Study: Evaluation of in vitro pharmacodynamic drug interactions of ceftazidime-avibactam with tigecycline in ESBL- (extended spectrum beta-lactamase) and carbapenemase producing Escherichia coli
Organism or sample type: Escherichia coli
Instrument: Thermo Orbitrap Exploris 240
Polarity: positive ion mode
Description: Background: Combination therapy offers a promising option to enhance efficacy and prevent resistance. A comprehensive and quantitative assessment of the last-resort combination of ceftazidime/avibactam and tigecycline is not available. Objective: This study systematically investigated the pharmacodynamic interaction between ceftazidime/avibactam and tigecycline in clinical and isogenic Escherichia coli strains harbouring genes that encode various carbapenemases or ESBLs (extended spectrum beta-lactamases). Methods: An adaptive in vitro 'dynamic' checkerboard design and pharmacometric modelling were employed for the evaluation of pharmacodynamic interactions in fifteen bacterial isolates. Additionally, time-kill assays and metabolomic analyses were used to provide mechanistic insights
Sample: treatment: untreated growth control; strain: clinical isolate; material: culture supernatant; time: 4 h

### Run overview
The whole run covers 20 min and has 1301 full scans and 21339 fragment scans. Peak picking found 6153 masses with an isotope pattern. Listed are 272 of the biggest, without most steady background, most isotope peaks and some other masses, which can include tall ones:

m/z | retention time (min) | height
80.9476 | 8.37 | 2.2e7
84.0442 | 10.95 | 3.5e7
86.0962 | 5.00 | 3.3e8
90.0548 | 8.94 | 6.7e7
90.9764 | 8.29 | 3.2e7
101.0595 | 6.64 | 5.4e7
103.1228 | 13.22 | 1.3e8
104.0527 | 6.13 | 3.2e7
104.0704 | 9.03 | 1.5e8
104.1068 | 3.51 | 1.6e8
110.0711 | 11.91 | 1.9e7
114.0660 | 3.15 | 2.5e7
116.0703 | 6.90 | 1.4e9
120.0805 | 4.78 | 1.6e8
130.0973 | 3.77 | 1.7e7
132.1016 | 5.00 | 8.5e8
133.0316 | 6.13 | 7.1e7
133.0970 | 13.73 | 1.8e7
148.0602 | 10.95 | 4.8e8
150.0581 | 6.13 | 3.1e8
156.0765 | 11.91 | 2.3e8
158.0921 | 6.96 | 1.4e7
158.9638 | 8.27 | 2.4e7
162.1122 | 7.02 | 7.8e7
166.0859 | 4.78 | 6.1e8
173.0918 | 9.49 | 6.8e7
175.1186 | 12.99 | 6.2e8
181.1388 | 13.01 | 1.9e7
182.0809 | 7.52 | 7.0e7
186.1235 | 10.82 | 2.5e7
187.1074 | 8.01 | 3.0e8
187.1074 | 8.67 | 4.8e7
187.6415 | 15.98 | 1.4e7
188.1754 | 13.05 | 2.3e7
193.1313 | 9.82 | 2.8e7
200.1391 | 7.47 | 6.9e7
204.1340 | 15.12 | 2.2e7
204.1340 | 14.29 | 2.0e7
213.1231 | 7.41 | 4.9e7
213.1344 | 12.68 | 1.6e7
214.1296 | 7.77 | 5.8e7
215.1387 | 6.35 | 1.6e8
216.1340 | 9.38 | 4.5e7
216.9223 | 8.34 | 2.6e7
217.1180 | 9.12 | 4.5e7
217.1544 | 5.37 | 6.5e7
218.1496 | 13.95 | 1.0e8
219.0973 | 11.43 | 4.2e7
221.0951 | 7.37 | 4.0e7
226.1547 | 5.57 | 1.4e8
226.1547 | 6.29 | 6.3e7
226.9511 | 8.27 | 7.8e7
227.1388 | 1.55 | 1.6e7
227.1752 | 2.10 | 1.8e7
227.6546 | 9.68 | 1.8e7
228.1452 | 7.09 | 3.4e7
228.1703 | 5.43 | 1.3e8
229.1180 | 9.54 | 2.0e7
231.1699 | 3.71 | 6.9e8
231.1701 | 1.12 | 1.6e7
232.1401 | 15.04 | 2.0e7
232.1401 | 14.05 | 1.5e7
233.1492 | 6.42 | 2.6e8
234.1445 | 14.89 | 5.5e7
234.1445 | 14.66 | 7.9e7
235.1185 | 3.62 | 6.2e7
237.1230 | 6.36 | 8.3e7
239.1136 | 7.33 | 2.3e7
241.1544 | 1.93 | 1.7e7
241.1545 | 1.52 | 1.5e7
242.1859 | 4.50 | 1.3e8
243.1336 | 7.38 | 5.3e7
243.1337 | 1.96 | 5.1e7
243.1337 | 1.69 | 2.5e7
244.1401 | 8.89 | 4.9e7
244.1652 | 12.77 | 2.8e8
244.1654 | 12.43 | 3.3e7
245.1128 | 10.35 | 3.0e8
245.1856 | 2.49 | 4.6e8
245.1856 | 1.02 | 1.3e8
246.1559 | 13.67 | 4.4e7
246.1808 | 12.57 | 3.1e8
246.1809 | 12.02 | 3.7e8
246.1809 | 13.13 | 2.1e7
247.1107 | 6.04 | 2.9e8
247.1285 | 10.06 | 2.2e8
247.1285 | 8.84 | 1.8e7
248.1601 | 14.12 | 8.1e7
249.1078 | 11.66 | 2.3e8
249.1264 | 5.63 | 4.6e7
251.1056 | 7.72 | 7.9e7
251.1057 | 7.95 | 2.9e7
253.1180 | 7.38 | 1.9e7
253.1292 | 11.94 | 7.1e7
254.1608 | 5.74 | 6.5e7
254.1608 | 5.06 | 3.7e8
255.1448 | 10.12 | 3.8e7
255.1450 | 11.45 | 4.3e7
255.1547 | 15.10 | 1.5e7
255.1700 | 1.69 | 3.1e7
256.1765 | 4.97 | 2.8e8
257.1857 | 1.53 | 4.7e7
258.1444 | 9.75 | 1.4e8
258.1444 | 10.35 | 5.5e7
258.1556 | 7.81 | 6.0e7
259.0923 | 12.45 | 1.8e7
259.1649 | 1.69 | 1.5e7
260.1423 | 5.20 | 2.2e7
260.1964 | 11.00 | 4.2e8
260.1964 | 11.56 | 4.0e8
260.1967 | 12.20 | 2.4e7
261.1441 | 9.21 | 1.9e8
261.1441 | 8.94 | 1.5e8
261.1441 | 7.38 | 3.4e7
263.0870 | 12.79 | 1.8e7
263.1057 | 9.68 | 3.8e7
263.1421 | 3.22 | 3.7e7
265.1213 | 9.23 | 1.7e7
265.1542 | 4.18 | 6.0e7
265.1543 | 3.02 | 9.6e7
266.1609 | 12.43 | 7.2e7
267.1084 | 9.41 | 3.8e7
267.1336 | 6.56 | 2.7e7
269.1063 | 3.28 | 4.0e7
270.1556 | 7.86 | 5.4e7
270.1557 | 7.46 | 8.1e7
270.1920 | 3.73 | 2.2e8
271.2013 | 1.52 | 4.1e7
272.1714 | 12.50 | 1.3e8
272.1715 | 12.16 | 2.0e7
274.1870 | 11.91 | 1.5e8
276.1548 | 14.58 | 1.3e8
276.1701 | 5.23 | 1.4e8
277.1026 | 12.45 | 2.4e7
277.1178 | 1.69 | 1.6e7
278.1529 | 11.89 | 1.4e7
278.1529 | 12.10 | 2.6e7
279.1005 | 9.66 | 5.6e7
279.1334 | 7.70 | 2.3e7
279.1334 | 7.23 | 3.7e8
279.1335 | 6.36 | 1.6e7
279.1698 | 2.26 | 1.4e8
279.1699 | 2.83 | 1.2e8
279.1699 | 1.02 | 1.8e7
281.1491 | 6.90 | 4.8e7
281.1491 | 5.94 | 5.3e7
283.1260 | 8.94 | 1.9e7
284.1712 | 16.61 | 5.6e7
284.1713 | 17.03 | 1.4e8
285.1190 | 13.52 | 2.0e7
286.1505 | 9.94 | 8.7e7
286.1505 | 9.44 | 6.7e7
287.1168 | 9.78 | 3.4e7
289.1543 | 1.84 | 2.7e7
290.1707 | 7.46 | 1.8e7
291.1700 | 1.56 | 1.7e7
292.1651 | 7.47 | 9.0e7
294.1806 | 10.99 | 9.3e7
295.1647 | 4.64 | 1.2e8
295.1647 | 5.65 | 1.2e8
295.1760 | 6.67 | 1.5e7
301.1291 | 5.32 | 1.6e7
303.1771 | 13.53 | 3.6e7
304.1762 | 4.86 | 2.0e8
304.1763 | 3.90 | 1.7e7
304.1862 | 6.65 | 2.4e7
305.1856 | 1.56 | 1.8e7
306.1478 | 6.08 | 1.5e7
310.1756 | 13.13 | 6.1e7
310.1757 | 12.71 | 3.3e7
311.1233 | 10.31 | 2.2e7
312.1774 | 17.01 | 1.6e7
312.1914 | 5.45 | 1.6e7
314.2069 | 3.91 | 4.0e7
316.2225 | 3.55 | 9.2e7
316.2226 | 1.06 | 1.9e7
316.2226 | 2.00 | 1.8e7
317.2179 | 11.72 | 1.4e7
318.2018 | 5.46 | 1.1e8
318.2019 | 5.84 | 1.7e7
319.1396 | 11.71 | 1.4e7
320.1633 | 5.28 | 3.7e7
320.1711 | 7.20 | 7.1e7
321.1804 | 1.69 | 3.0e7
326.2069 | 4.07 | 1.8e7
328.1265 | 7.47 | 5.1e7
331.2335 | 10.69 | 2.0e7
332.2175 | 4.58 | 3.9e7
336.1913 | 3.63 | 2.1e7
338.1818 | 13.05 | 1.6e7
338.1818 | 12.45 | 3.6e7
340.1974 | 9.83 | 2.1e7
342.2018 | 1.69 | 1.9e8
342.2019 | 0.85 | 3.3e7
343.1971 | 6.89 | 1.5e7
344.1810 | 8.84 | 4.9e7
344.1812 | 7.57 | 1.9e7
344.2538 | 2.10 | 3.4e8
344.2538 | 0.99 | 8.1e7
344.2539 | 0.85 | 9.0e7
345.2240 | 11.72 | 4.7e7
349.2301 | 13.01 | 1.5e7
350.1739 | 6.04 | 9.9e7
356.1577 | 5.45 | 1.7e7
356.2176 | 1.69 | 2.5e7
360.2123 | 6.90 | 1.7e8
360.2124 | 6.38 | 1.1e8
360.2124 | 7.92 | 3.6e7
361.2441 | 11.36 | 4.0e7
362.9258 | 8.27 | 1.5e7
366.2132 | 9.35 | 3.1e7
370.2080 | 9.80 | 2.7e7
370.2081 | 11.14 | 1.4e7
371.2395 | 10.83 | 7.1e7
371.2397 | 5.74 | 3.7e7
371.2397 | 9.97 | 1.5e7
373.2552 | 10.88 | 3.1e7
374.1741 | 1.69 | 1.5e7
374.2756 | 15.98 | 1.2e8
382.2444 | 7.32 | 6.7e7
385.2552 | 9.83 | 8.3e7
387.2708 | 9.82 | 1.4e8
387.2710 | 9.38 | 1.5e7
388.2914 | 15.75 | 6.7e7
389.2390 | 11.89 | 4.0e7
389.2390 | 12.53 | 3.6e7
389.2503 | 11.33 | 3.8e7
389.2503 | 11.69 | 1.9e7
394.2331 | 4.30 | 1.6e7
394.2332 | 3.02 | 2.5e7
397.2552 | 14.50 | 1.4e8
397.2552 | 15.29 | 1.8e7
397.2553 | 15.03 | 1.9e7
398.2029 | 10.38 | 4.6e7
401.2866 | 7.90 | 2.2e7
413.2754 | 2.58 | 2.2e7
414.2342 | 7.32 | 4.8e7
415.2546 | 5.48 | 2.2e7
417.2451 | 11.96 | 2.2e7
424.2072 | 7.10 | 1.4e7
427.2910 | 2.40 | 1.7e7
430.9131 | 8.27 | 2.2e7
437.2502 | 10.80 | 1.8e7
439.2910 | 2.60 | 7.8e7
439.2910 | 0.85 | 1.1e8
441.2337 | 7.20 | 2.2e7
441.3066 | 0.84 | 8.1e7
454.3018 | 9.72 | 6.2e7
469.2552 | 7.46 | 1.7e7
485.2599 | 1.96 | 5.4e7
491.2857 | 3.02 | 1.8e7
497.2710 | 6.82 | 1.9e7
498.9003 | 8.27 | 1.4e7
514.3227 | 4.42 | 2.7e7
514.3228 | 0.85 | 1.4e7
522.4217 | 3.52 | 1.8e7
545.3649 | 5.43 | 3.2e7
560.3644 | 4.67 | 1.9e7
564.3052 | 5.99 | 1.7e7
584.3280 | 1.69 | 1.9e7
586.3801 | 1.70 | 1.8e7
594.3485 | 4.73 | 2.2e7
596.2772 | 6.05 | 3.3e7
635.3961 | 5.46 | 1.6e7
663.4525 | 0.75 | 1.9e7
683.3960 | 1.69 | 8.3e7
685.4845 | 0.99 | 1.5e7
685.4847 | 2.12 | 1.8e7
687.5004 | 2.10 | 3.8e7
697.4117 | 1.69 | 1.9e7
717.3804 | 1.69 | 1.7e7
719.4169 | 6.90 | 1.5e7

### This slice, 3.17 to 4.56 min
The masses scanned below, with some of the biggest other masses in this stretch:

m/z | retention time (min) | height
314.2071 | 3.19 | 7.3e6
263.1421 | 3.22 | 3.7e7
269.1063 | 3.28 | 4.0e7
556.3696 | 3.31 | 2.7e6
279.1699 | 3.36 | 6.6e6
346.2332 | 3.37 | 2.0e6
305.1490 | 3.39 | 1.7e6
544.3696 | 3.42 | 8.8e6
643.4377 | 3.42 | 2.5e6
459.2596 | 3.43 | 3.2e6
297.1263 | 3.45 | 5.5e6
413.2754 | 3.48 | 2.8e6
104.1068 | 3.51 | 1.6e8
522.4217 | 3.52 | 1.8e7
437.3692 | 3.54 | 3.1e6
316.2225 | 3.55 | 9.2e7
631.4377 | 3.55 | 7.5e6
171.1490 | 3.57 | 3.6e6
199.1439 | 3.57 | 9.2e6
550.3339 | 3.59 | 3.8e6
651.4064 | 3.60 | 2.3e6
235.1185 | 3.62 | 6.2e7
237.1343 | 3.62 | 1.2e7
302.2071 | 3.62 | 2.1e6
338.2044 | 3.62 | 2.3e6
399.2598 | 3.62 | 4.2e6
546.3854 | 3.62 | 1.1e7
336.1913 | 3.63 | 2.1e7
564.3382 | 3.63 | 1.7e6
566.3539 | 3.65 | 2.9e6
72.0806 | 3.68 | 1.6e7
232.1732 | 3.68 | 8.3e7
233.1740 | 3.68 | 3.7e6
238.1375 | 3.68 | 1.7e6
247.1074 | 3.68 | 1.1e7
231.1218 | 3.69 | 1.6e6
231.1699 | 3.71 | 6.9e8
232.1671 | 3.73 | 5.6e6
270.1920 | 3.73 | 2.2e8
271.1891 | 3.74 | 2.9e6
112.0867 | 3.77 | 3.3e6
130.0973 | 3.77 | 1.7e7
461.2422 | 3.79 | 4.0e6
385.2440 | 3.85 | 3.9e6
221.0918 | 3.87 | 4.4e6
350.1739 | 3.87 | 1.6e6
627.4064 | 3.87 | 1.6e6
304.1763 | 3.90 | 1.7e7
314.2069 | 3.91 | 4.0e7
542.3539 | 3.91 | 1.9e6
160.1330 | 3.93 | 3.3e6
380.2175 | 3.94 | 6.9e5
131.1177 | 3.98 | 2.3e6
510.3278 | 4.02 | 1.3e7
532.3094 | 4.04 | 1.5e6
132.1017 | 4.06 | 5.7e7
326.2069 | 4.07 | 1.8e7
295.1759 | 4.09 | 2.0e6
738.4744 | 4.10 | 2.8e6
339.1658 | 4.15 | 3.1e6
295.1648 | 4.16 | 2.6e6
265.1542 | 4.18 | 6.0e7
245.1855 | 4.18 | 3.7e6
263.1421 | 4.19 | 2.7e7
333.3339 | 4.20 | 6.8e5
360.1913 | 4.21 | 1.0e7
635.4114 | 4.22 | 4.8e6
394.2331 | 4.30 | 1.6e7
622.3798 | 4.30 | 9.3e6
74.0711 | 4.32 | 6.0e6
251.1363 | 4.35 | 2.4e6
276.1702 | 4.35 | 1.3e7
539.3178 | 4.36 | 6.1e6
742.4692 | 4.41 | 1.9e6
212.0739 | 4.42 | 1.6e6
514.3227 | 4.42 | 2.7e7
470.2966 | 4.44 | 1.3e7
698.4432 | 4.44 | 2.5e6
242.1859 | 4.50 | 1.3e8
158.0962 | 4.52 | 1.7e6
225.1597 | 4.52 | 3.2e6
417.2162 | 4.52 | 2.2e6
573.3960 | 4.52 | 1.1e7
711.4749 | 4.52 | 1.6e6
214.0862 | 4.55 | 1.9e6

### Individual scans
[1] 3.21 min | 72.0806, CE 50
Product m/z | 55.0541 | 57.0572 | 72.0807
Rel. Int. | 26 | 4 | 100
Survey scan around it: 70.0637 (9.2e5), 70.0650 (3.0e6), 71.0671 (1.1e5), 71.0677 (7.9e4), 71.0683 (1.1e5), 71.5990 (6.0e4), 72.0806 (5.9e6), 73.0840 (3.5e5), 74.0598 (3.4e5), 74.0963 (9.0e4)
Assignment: Losses from the precursor: NH3 to 55.0541. Composition C4H10N+; not identified further.

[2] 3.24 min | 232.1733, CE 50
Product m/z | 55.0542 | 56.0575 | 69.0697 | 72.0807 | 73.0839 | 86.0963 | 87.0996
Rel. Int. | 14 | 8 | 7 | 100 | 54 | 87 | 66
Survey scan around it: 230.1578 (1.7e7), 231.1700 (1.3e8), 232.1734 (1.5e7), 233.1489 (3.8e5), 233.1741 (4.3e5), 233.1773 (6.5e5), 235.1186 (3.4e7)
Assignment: Tentatively ValylIsoleucine, CCC(C)C(NC(=O)C(N)C(C)C)C(=O)O or a related isomer (C11H22N2O3, [M+H]+). Class: Carboxylic acids and derivatives. The selected precursor is its M+1 isotope peak.

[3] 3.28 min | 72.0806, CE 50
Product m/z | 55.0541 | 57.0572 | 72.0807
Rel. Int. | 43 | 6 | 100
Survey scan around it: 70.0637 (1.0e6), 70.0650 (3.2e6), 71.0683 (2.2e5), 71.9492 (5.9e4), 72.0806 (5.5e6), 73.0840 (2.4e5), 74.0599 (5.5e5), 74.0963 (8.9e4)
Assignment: Losses from the precursor: NH3 to 55.0541. Composition C4H10N+; not identified further.

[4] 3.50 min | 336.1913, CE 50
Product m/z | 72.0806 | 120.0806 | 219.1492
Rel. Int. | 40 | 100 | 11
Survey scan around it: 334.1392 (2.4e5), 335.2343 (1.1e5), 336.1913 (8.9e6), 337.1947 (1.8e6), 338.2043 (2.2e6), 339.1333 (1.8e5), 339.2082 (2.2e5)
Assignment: Peaks explained: 219.1492 C13H19N2O+, 120.0806 C8H10N+, 72.0806 C4H10N+. Likely formula C17H25N3O4 ([M+H]+, ion C17H26N3O4+).

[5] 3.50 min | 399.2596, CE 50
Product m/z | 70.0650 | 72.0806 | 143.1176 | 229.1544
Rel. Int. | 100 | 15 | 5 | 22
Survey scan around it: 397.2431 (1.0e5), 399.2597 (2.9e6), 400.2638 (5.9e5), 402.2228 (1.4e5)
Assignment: Assigned product ions: 229.1544 C11H21N2O3+, 72.0806 C4H10N+, 70.0650 C4H8N+. Tentatively CCC(C)C(NC(=O)C1CCCN1C(=O)C(NC(=O)C(C)N)C(C)C)C(=O)O or a related isomer (C19H34N4O5, [M+H]+).
Possible structures for C19H34N4O5 [M+H]+ (probability): 0.30 CCC(C)C(NC(=O)C1CCCN1C(=O)C(NC(=O)C(C)N)C(C)C)C(=O)O; 0.03 CC(C)CC(NC(=O)C1CCCN1C(=O)C(NC(=O)C(C)N)C(C)C)C(=O)O (in silico); 0.67 none of these

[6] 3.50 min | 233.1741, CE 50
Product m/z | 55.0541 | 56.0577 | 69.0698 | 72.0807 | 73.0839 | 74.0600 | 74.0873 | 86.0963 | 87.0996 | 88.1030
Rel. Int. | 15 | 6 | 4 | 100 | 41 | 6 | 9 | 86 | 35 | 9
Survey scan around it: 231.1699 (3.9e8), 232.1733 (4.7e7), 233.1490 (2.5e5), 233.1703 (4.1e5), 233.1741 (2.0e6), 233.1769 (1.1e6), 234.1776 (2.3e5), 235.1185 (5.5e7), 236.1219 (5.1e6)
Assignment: By mass alone: 86.0963 C5H12N+, 72.0807 C4H10N+, 55.0541 C4H7+. Commonly read as 86.0963 (leucine or isoleucine immonium), though other structures fit. No formula scored well. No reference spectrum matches.

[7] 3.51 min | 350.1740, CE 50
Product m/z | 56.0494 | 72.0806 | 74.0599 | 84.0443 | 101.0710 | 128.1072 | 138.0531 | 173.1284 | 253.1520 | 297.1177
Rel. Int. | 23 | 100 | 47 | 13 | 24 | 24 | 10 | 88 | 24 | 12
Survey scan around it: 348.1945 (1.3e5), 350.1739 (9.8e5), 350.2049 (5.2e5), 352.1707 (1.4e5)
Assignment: Assigned ions: 173.1284 C8H17N2O2+, 128.1072 C7H14NO+, 101.0710 C4H9N2O+, 74.0599 C3H8NO+, 72.0806 C4H10N+, 56.0494 C3H6N+. Tentatively Thr-Val-Met, CSCCC(NC(=O)C(NC(=O)C(N)C(C)O)C(C)C)C(=O)O or a related isomer (C14H27N3O5S, [M+H]+). Class: Carboxylic acids and derivatives.

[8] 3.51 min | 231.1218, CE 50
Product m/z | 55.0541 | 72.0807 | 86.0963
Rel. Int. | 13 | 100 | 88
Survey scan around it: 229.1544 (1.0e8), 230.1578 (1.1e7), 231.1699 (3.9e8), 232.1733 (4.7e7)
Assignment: By mass alone: 86.0963 C5H12N+, 72.0807 C4H10N+, 55.0541 C4H7+. Commonly read as 86.0963 (leucine or isoleucine immonium), though other structures fit. No formula scored well. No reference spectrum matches. The spectrum may be mixed.

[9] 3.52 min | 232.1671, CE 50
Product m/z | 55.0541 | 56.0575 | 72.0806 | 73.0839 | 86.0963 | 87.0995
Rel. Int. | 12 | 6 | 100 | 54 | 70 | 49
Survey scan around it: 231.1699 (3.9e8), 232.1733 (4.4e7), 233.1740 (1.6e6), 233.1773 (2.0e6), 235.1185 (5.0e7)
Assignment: By mass alone: 86.0963 C5H12N+, 72.0806 C4H10N+, 55.0541 C4H7+. Commonly read as 86.0963 (leucine or isoleucine immonium), though other structures fit. No formula scored well. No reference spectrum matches. The spectrum may be mixed.

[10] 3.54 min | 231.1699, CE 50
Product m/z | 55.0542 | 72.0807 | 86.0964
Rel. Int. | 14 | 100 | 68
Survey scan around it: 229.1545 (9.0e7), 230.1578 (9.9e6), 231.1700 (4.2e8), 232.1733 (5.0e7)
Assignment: Tentatively ValylIsoleucine, CCC(C)C(NC(=O)C(N)C(C)C)C(=O)O or a related isomer (C11H22N2O3, [M+H]+). Class: Carboxylic acids and derivatives.

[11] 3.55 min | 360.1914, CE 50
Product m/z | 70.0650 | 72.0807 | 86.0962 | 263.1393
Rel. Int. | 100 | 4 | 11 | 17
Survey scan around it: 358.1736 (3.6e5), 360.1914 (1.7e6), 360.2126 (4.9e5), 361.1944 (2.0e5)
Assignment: Assigned ions: 263.1393 C14H19N2O3+, 86.0962 C5H12N+, 72.0807 C4H10N+, 70.0650 C4H8N+. [M+H]+ of C19H25N3O4; probably Pro-Pro-Phe, O=C(O)C(Cc1ccccc1)NC(=O)C1CCCN1C(=O)C1CCCN1 or a near isomer.

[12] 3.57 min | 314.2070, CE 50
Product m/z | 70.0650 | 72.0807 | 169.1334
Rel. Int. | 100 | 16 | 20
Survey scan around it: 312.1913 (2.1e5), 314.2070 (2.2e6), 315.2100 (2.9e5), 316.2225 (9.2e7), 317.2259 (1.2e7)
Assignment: Fragments: 169.1334 C9H17N2O+, 72.0807 C4H10N+, 70.0650 C4H8N+. Tentatively Pro-Val-Val, CC(C)C(NC(=O)C(NC(=O)C1CCCN1)C(C)C)C(=O)O or a related isomer (C15H27N3O4, [M+H]+).

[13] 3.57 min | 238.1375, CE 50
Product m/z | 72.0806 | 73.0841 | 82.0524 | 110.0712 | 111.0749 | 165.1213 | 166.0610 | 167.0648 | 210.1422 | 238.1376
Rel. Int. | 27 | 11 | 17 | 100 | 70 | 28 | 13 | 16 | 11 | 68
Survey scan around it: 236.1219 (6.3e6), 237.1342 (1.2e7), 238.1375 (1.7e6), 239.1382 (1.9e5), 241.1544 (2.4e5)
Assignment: Losses from the precursor: CO to 210.1422. By mass alone: 110.0712 C5H8N3+, 72.0806 C4H10N+. Commonly read as 110.0712 (histidine immonium), though other structures fit. No formula scored well. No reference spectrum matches.

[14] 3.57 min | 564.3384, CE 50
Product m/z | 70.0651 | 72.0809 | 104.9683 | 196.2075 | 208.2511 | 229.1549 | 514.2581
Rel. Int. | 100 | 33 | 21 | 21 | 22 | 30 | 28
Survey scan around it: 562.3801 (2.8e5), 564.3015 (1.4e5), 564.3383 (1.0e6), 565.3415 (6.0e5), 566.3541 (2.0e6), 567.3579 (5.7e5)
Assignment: By mass alone: 72.0809 C4H10N+, 70.0651 C4H8N+. Commonly read as 70.0651 (proline immonium), though other structures fit. No formula scored well. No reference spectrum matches.

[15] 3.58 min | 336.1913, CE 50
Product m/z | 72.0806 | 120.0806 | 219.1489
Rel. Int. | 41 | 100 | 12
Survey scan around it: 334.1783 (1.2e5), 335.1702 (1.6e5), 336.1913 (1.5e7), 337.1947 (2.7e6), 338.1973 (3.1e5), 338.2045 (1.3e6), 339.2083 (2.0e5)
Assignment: Peaks explained: 120.0806 C8H10N+, 72.0806 C4H10N+. Likely formula C17H25N3O4 ([M+H]+, ion C17H26N3O4+).

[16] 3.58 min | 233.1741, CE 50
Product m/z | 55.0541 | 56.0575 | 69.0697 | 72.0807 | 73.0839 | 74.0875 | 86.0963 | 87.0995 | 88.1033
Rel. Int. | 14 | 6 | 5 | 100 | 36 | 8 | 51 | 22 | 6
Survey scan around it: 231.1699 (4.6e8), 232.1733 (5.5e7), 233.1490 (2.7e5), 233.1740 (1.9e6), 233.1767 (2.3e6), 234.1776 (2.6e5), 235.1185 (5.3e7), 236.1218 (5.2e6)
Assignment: By mass alone: 86.0963 C5H12N+, 72.0807 C4H10N+, 55.0541 C4H7+. Commonly read as 86.0963 (leucine or isoleucine immonium), though other structures fit. No formula scored well. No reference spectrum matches.

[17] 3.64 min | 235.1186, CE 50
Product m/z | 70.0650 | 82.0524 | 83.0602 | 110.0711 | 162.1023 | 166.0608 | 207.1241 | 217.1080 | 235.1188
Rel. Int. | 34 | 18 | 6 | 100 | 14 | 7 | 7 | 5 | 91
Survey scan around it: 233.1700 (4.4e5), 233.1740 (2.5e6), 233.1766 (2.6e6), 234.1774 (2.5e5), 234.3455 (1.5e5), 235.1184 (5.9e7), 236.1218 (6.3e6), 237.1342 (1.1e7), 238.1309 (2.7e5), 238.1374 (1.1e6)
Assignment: Diagnostic: 110.0711 histidine immonium, 70.0650 pyrrolinium (proline/pyrrolidine immonium). [M+H]+ of Cyclo(his-pro) (C11H14N4O2); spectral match. O=C1NC(Cc2cnc[nH]2)C(=O)N2CCCC12

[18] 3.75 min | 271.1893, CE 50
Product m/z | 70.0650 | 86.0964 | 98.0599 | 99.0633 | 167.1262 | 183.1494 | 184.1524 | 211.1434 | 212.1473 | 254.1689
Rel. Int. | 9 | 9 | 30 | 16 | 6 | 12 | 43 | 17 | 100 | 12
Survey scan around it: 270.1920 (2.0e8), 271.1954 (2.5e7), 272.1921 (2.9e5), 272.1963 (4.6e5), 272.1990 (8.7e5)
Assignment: By mass alone: 86.0964 C5H12N+, 70.0650 C4H8N+. No formula scored well. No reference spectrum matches. The spectrum may be mixed.

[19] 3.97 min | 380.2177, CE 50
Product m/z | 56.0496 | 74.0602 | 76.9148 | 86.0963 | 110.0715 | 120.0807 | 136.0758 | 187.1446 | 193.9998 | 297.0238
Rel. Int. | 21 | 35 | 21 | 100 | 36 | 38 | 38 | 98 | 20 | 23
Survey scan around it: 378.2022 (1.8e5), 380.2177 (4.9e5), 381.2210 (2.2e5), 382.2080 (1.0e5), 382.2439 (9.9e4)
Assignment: Assigned product ions: 187.1446 C9H19N2O2+, 136.0758 C8H10NO+, 120.0807 C8H10N+, 110.0715 C5H8N3+, 86.0963 C5H12N+, 74.0602 C3H8NO+. Tentatively Thr-Ile-Phe, CCC(C)C(NC(=O)C(N)C(C)O)C(=O)NC(Cc1ccccc1)C(=O)O or a related isomer (C19H29N3O5, [M+H]+). Class: Polypeptides.

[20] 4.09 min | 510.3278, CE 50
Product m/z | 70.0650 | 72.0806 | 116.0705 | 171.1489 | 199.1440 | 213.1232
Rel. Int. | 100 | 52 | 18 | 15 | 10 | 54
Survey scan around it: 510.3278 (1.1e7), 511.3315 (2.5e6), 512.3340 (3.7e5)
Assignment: Peaks explained: 213.1232 C10H17N2O3+, 72.0806 C4H10N+, 70.0650 C4H8N+. Tentatively CC(C)C(N)C(=O)NC(C(=O)NC(C(=O)N1CCCC1C(=O)N1CCCC1C(=O)O)C(C)C)C(C)C or a related isomer (C25H43N5O6, [M+H]+). Class: Polypeptides.
Possible structures for C25H43N5O6 [M+H]+ (probability): 0.47 CC(C)C(N)C(=O)NC(C(=O)NC(C(=O)N1CCCC1C(=O)N1CCCC1C(=O)O)C(C)C)C(C)C; 0.53 none of these

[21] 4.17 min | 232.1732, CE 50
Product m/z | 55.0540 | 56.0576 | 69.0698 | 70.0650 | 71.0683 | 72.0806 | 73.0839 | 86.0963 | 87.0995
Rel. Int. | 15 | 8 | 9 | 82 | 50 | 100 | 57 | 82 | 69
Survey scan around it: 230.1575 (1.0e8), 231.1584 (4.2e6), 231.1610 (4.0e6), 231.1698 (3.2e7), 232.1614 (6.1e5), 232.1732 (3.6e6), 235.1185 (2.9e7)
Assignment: Tentatively ValylIsoleucine, CCC(C)C(NC(=O)C(N)C(C)C)C(=O)O or a related isomer (C11H22N2O3, [M+H]+). Class: Carboxylic acids and derivatives. The selected precursor is its M+1 isotope peak.

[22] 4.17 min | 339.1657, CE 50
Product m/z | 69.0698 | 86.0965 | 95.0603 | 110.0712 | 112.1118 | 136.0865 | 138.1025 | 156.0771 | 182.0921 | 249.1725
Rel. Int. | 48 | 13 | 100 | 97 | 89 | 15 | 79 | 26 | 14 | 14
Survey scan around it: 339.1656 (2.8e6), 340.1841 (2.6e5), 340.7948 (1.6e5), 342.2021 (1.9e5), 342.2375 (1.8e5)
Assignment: Losses from the precursor: C8H13NO5 to 136.0865. Assigned product ions: 112.1118 C7H14N+, 110.0712 C5H8N3+, 95.0603 C5H7N2+. Tentative composition C15H23N4O5+. Class: Carboxylic acids and derivatives.

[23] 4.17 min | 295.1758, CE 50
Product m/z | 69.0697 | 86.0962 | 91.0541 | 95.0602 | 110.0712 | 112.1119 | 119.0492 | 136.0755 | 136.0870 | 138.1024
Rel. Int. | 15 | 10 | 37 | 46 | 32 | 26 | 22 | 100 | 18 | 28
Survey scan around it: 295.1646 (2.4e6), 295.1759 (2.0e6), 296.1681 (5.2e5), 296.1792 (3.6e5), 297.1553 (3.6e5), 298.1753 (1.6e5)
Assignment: Fragments: 136.0755 C8H10NO+, 95.0602 C5H7N2+, 91.0541 C7H7+. Tentative composition C14H23N4O3+. The spectrum may be mixed.

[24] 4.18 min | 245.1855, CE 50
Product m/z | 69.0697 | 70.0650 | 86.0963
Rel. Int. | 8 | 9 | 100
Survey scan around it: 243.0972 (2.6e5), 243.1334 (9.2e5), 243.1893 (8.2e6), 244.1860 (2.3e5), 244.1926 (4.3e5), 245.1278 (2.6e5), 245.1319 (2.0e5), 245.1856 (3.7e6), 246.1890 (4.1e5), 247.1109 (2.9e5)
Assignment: Assigned product ions: 86.0963 C5H12N+, 70.0650 C4H8N+, 69.0697 C5H9+. Tentatively H-Leu-Ile-OH, CCC(C)C(NC(=O)C(N)CC(C)C)C(=O)O or a related isomer (C12H24N2O3, [M+H]+). Class: Carboxylic acids and derivatives.

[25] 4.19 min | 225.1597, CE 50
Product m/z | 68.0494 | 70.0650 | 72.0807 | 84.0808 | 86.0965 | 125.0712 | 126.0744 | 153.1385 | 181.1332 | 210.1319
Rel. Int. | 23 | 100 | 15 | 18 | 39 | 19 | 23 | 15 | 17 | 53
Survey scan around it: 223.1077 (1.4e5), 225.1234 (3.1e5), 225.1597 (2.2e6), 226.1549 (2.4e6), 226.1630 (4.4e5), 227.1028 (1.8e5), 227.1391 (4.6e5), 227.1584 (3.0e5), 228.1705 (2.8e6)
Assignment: Likely formula C12H20N2O2 ([M+H]+, ion C12H21N2O2+). This scan alone may not settle the call.
Possible structures for C12H20N2O2 [M+H]+ (probability): 0.25 CCC(C)CC1NC(=O)C2CCCN2C1=O; 0.11 CC(C)CC1NC(=O)C2CCCCN2C1=O; 0.03 Prolyldiketopiperazine B, CC(C)CCC1NC(=O)C2CCCN2C1=O; 0.61 none of these

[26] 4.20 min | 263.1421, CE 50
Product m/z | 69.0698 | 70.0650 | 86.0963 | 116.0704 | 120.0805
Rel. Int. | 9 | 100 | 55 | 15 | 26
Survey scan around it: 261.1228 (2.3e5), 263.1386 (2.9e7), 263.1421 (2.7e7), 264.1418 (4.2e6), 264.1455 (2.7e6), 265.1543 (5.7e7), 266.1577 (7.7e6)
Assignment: Fragments: 120.0805 C8H10N+, 116.0704 C5H10NO2+, 86.0963 C5H12N+, 70.0650 C4H8N+, 69.0698 C5H9+. Likely formula C11H22N2O3S ([M+H]+, ion C11H23N2O3S+). Class: Carboxylic acids and derivatives. The spectrum may be mixed.
Possible structures for C11H22N2O3S [M+H]+ (probability): 0.17 Leu-met, CSCCC(NC(=O)C(N)CC(C)C)C(=O)O; 0.07 H-Ile-Met-OH, CCC(C)C(N)C(=O)NC(CCSC)C(=O)O; 0.76 none of these

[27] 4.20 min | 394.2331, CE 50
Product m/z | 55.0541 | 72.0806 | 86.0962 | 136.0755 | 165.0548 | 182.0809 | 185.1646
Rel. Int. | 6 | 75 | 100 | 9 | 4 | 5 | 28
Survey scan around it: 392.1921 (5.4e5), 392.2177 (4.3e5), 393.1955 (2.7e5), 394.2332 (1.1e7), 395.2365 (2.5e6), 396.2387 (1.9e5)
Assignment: Assigned product ions: 185.1646 C10H21N2O+, 86.0962 C5H12N+, 72.0806 C4H10N+. Tentatively Leu-Val-Tyr, CC(C)CC(N)C(=O)NC(C(=O)NC(Cc1ccc(O)cc1)C(=O)O)C(C)C or a related isomer (C20H31N3O5, [M+H]+). Class: Polypeptides.
Possible structures for C20H31N3O5 [M+H]+ (probability): 0.41 Leu-Val-Tyr, CC(C)CC(N)C(=O)NC(C(=O)NC(Cc1ccc(O)cc1)C(=O)O)C(C)C; 0.12 Ile-Val-Tyr, CCC(C)C(N)C(=O)NC(C(=O)NC(Cc1ccc(O)cc1)C(=O)O)C(C)C; 0.47 none of these

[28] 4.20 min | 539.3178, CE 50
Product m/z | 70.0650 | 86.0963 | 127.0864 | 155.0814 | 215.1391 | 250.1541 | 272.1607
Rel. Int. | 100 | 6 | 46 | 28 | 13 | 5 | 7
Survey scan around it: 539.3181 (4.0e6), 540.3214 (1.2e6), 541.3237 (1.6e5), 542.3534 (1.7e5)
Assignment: Peaks explained: 155.0814 C7H11N2O2+, 127.0864 C6H11N2O+, 70.0650 C4H8N+. Tentatively CCC(C)C(NC(=O)C1CCCN1C(=O)CN)C(=O)NCC(=O)N1CCCC1C(=O)NC(C(=O)O)C(C)C or a related isomer (C25H42N6O7, [M+H]+). Class: Polypeptides.
Possible structures for C25H42N6O7 [M+H]+ (probability): 0.24 CCC(C)C(NC(=O)C1CCCN1C(=O)CN)C(=O)NCC(=O)N1CCCC1C(=O)NC(C(=O)O)C(C)C; 0.05 CC(C)CC(NC(=O)C1CCCN1C(=O)CN)C(=O)NCC(=O)N1CCCC1C(=O)NC(C(=O)O)C(C)C (in silico); 0.71 none of these

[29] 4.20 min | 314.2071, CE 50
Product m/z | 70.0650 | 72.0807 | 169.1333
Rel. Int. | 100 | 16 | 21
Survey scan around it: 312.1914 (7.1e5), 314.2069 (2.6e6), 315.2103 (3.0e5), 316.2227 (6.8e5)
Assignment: Peaks explained: 169.1333 C9H17N2O+, 72.0807 C4H10N+, 70.0650 C4H8N+. Tentatively Pro-Val-Val, CC(C)C(NC(=O)C(NC(=O)C1CCCN1)C(C)C)C(=O)O or a related isomer (C15H27N3O4, [M+H]+).

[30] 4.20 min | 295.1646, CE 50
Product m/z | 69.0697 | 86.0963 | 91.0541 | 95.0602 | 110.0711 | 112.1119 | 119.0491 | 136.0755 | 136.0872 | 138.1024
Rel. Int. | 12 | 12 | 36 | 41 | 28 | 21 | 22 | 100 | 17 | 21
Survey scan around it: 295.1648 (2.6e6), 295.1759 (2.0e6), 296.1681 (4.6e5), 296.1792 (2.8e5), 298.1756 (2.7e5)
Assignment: Tentatively H-Tyr-Ile-OH, CCC(C)C(NC(=O)C(N)Cc1ccc(O)cc1)C(=O)O or a related isomer (C15H22N2O4, [M+H]+). Class: Carboxylic acids and derivatives.
Possible structures for C15H22N2O4 [M+H]+ (probability): 0.25 H-Tyr-Ile-OH, CCC(C)C(NC(=O)C(N)Cc1ccc(O)cc1)C(=O)O; 0.07 H-Tyr-Leu-OH, CC(C)CC(NC(=O)C(N)Cc1ccc(O)cc1)C(=O)O; 0.68 none of these

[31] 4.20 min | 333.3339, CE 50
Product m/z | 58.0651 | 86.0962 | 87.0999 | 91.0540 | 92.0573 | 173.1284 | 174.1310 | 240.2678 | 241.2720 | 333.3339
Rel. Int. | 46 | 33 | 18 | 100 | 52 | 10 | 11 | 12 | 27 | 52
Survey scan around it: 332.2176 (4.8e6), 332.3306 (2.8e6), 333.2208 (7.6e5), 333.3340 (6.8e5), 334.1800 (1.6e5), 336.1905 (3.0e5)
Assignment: [M]+ of C23H42N; probably Benzyl-dimethyl-tetradecylammonium, CCCCCCCCCCCCCC[N+](C)(C)Cc1ccccc1 or a near isomer. Class: Benzene and substituted derivatives. The selected precursor is its M+1 isotope peak. The spectrum may be mixed.

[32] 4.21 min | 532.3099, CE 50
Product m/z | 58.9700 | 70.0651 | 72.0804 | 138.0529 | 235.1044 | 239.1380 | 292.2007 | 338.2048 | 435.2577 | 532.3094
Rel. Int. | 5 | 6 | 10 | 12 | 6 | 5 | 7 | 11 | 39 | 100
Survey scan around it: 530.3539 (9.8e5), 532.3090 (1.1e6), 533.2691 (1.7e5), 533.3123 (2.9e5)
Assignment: Comes out with scan 20, and the two masses fit one molecule, C25H43N5O6, as [M+H]+ there and [M+Na]+ here. Peaks explained: 435.2577 C20H36N4NaO5+, 138.0529 C5H9NNaO2+. Tentatively CC(C)C(N)C(=O)NC(C(=O)NC(C(=O)N1CCCC1C(=O)N1CCCC1C(=O)O)C(C)C)C(C)C or a related isomer (C25H43N5O6, [M+Na]+).

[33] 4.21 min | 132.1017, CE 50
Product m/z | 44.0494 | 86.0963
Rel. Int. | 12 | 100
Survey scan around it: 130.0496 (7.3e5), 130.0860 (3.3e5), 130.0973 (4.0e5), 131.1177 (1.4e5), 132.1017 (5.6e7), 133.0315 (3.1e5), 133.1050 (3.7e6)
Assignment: Losses from the precursor: CH2O2 to 86.0963. Assigned ions: 86.0963 C5H12N+, 44.0494 C2H6N+. [M+H]+ of C6H13NO2; probably Leucine, CC(C)CC(N)C(=O)O or a near isomer. Class: Carboxylic acids and derivatives.

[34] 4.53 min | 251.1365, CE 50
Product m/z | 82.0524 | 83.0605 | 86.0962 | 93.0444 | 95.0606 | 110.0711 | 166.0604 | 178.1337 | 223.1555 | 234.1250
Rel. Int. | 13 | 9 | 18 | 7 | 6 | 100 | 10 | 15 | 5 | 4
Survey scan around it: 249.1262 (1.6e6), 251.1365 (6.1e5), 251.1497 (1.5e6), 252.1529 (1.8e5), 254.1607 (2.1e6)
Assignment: Tentative composition C11H20N2NaO3+. Another ion of the same compound would help confirm this. The spectrum may be mixed.

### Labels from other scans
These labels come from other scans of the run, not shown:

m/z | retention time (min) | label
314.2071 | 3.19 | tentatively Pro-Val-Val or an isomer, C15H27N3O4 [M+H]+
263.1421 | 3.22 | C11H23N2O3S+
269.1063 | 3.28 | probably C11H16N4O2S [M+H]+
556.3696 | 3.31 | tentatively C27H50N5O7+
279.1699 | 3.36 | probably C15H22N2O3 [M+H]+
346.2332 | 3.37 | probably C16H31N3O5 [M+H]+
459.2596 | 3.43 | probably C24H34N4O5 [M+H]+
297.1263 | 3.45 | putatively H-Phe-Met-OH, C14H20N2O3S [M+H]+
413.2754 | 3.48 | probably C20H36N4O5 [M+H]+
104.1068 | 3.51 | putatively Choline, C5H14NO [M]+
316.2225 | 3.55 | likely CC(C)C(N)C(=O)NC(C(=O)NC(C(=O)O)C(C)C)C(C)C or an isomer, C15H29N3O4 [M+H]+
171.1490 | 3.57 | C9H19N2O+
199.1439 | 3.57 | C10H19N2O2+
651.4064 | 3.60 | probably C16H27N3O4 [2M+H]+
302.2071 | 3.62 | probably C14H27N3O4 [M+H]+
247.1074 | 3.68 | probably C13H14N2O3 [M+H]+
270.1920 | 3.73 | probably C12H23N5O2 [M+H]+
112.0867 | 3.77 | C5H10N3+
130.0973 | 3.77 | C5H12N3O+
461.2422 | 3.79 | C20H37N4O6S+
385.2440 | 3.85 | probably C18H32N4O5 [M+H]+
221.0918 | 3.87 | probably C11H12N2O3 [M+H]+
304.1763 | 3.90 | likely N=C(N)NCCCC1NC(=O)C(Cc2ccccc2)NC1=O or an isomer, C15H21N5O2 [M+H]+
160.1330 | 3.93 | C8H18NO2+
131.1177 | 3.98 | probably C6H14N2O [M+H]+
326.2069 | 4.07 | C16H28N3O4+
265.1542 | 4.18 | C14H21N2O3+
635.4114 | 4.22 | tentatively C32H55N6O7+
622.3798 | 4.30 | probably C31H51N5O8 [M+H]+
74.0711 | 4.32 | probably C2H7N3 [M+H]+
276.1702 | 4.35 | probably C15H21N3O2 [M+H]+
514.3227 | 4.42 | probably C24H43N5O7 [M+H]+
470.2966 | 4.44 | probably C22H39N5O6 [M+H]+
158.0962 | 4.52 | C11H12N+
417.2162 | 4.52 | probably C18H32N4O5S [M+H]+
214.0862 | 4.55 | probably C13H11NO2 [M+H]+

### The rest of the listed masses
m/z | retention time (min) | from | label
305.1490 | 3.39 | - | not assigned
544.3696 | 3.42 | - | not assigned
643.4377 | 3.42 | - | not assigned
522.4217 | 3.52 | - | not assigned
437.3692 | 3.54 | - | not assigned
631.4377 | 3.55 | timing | probably [2M+H]+ of the molecule that gives 316.2225 (likely CC(C)C(N)C(=O)NC(C(=O)NC(C(=O)O)C(C)C)C(C)C or an isomer)
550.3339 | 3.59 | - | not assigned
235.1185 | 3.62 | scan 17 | putatively Cyclo(his-pro), C11H14N4O2 [M+H]+
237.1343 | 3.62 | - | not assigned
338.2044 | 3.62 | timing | probably [M+Na]+ of the molecule that gives 316.2225 (likely CC(C)C(N)C(=O)NC(C(=O)NC(C(=O)O)C(C)C)C(C)C or an isomer)
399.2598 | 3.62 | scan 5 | tentatively CCC(C)C(NC(=O)C1CCCN1C(=O)C(NC(=O)C(C)N)C(C)C)C(=O)O or an isomer, C19H34N4O5 [M+H]+
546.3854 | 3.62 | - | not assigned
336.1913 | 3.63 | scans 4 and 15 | probably C17H25N3O4 [M+H]+
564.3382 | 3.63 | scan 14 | not assigned
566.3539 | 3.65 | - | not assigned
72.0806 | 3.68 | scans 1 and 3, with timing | C4H10N+, probably an in-source fragment of the molecule that gives 231.1699 (tentatively ValylIsoleucine or an isomer)
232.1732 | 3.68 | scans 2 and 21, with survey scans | probably an isotope peak of 231.1699
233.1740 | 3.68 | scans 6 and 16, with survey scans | probably an isotope peak of 231.1699
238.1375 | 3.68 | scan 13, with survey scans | probably an isotope peak of 237.1343
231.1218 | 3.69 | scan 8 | not assigned
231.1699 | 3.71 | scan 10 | tentatively ValylIsoleucine or an isomer, C11H22N2O3 [M+H]+
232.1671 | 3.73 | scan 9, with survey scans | probably an isotope peak of 231.1699
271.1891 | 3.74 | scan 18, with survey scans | probably an isotope peak of 270.1920
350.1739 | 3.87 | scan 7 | tentatively Thr-Val-Met or an isomer, C14H27N3O5S [M+H]+
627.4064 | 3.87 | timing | probably [2M+H]+ of the molecule that gives 314.2069 (tentatively Pro-Val-Val or an isomer)
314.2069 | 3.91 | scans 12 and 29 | tentatively Pro-Val-Val or an isomer, C15H27N3O4 [M+H]+
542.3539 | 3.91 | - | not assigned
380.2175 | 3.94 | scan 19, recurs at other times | tentatively Thr-Ile-Phe or an isomer, C19H29N3O5 [M+H]+ (perhaps background, or a peak's tail)
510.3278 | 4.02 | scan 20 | tentatively CC(C)C(N)C(=O)NC(C(=O)NC(C(=O)N1CCCC1C(=O)N1CCCC1C(=O)O)C(C)C)C(C)C or an isomer, C25H43N5O6 [M+H]+
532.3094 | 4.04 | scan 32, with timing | probably [M+Na]+ of the molecule that gives 510.3278 (C25H43N5O6)
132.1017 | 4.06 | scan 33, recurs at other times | likely Leucine or an isomer, C6H13NO2 [M+H]+ (perhaps background, or a peak's tail)
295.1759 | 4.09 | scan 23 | tentatively C14H23N4O3+ (the spectrum may be mixed)
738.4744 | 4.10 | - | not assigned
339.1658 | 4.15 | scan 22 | tentatively C15H23N4O5+
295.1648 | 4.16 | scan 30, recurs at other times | tentatively H-Tyr-Ile-OH or an isomer, C15H22N2O4 [M+H]+ (perhaps background, or a peak's tail)
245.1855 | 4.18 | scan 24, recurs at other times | tentatively H-Leu-Ile-OH or an isomer, C12H24N2O3 [M+H]+ (perhaps background, or a peak's tail)
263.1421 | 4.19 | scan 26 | probably C11H22N2O3S [M+H]+ (the spectrum may be mixed)
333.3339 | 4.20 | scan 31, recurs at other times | perhaps an isotope peak of C23H42N+ (perhaps background, or a peak's tail)
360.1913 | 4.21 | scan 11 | likely Pro-Pro-Phe or an isomer, C19H25N3O4 [M+H]+
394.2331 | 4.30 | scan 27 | tentatively Leu-Val-Tyr or an isomer, C20H31N3O5 [M+H]+
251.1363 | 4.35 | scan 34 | tentatively C11H20N2NaO3+ (the spectrum may be mixed)
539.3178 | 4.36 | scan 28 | tentatively CCC(C)C(NC(=O)C1CCCN1C(=O)CN)C(=O)NCC(=O)N1CCCC1C(=O)NC(C(=O)O)C(C)C or an isomer, C25H42N6O7 [M+H]+
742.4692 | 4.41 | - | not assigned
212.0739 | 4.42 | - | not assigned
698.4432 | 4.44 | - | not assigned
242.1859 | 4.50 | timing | probably [M+NH4]+ of the molecule that gives 225.1597 (C12H20N2O2)
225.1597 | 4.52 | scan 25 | probably C12H20N2O2 [M+H]+
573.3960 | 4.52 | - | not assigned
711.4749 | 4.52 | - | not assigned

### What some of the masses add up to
- At 3.55 min, 3 masses probably come from one molecule, likely CC(C)C(N)C(=O)NC(C(=O)NC(C(=O)O)C(C)C)C(C)C or an isomer (C15H29N3O4): 316.2225 [M+H]+, 338.2044 [M+Na]+ and 631.4377 [2M+H]+.
- At 3.71 min, 2 masses probably come from one molecule, tentatively ValylIsoleucine or an isomer (C11H22N2O3): 231.1699 [M+H]+ and 72.0806 fragment.
- At 3.91 min, 2 masses probably come from one molecule, tentatively Pro-Val-Val or an isomer (C15H27N3O4): 314.2069 [M+H]+ and 627.4064 [2M+H]+.
- At 4.02 min, 2 masses probably come from one molecule, tentatively CC(C)C(N)C(=O)NC(C(=O)NC(C(=O)N1CCCC1C(=O)N1CCCC1C(=O)O)C(C)C)C(C)C or an isomer (C25H43N5O6): 510.3278 [M+H]+ and 532.3094 [M+Na]+.
- At 4.52 min, 2 masses probably come from one molecule, C12H20N2O2: 225.1597 [M+H]+ and 242.1859 [M+NH4]+.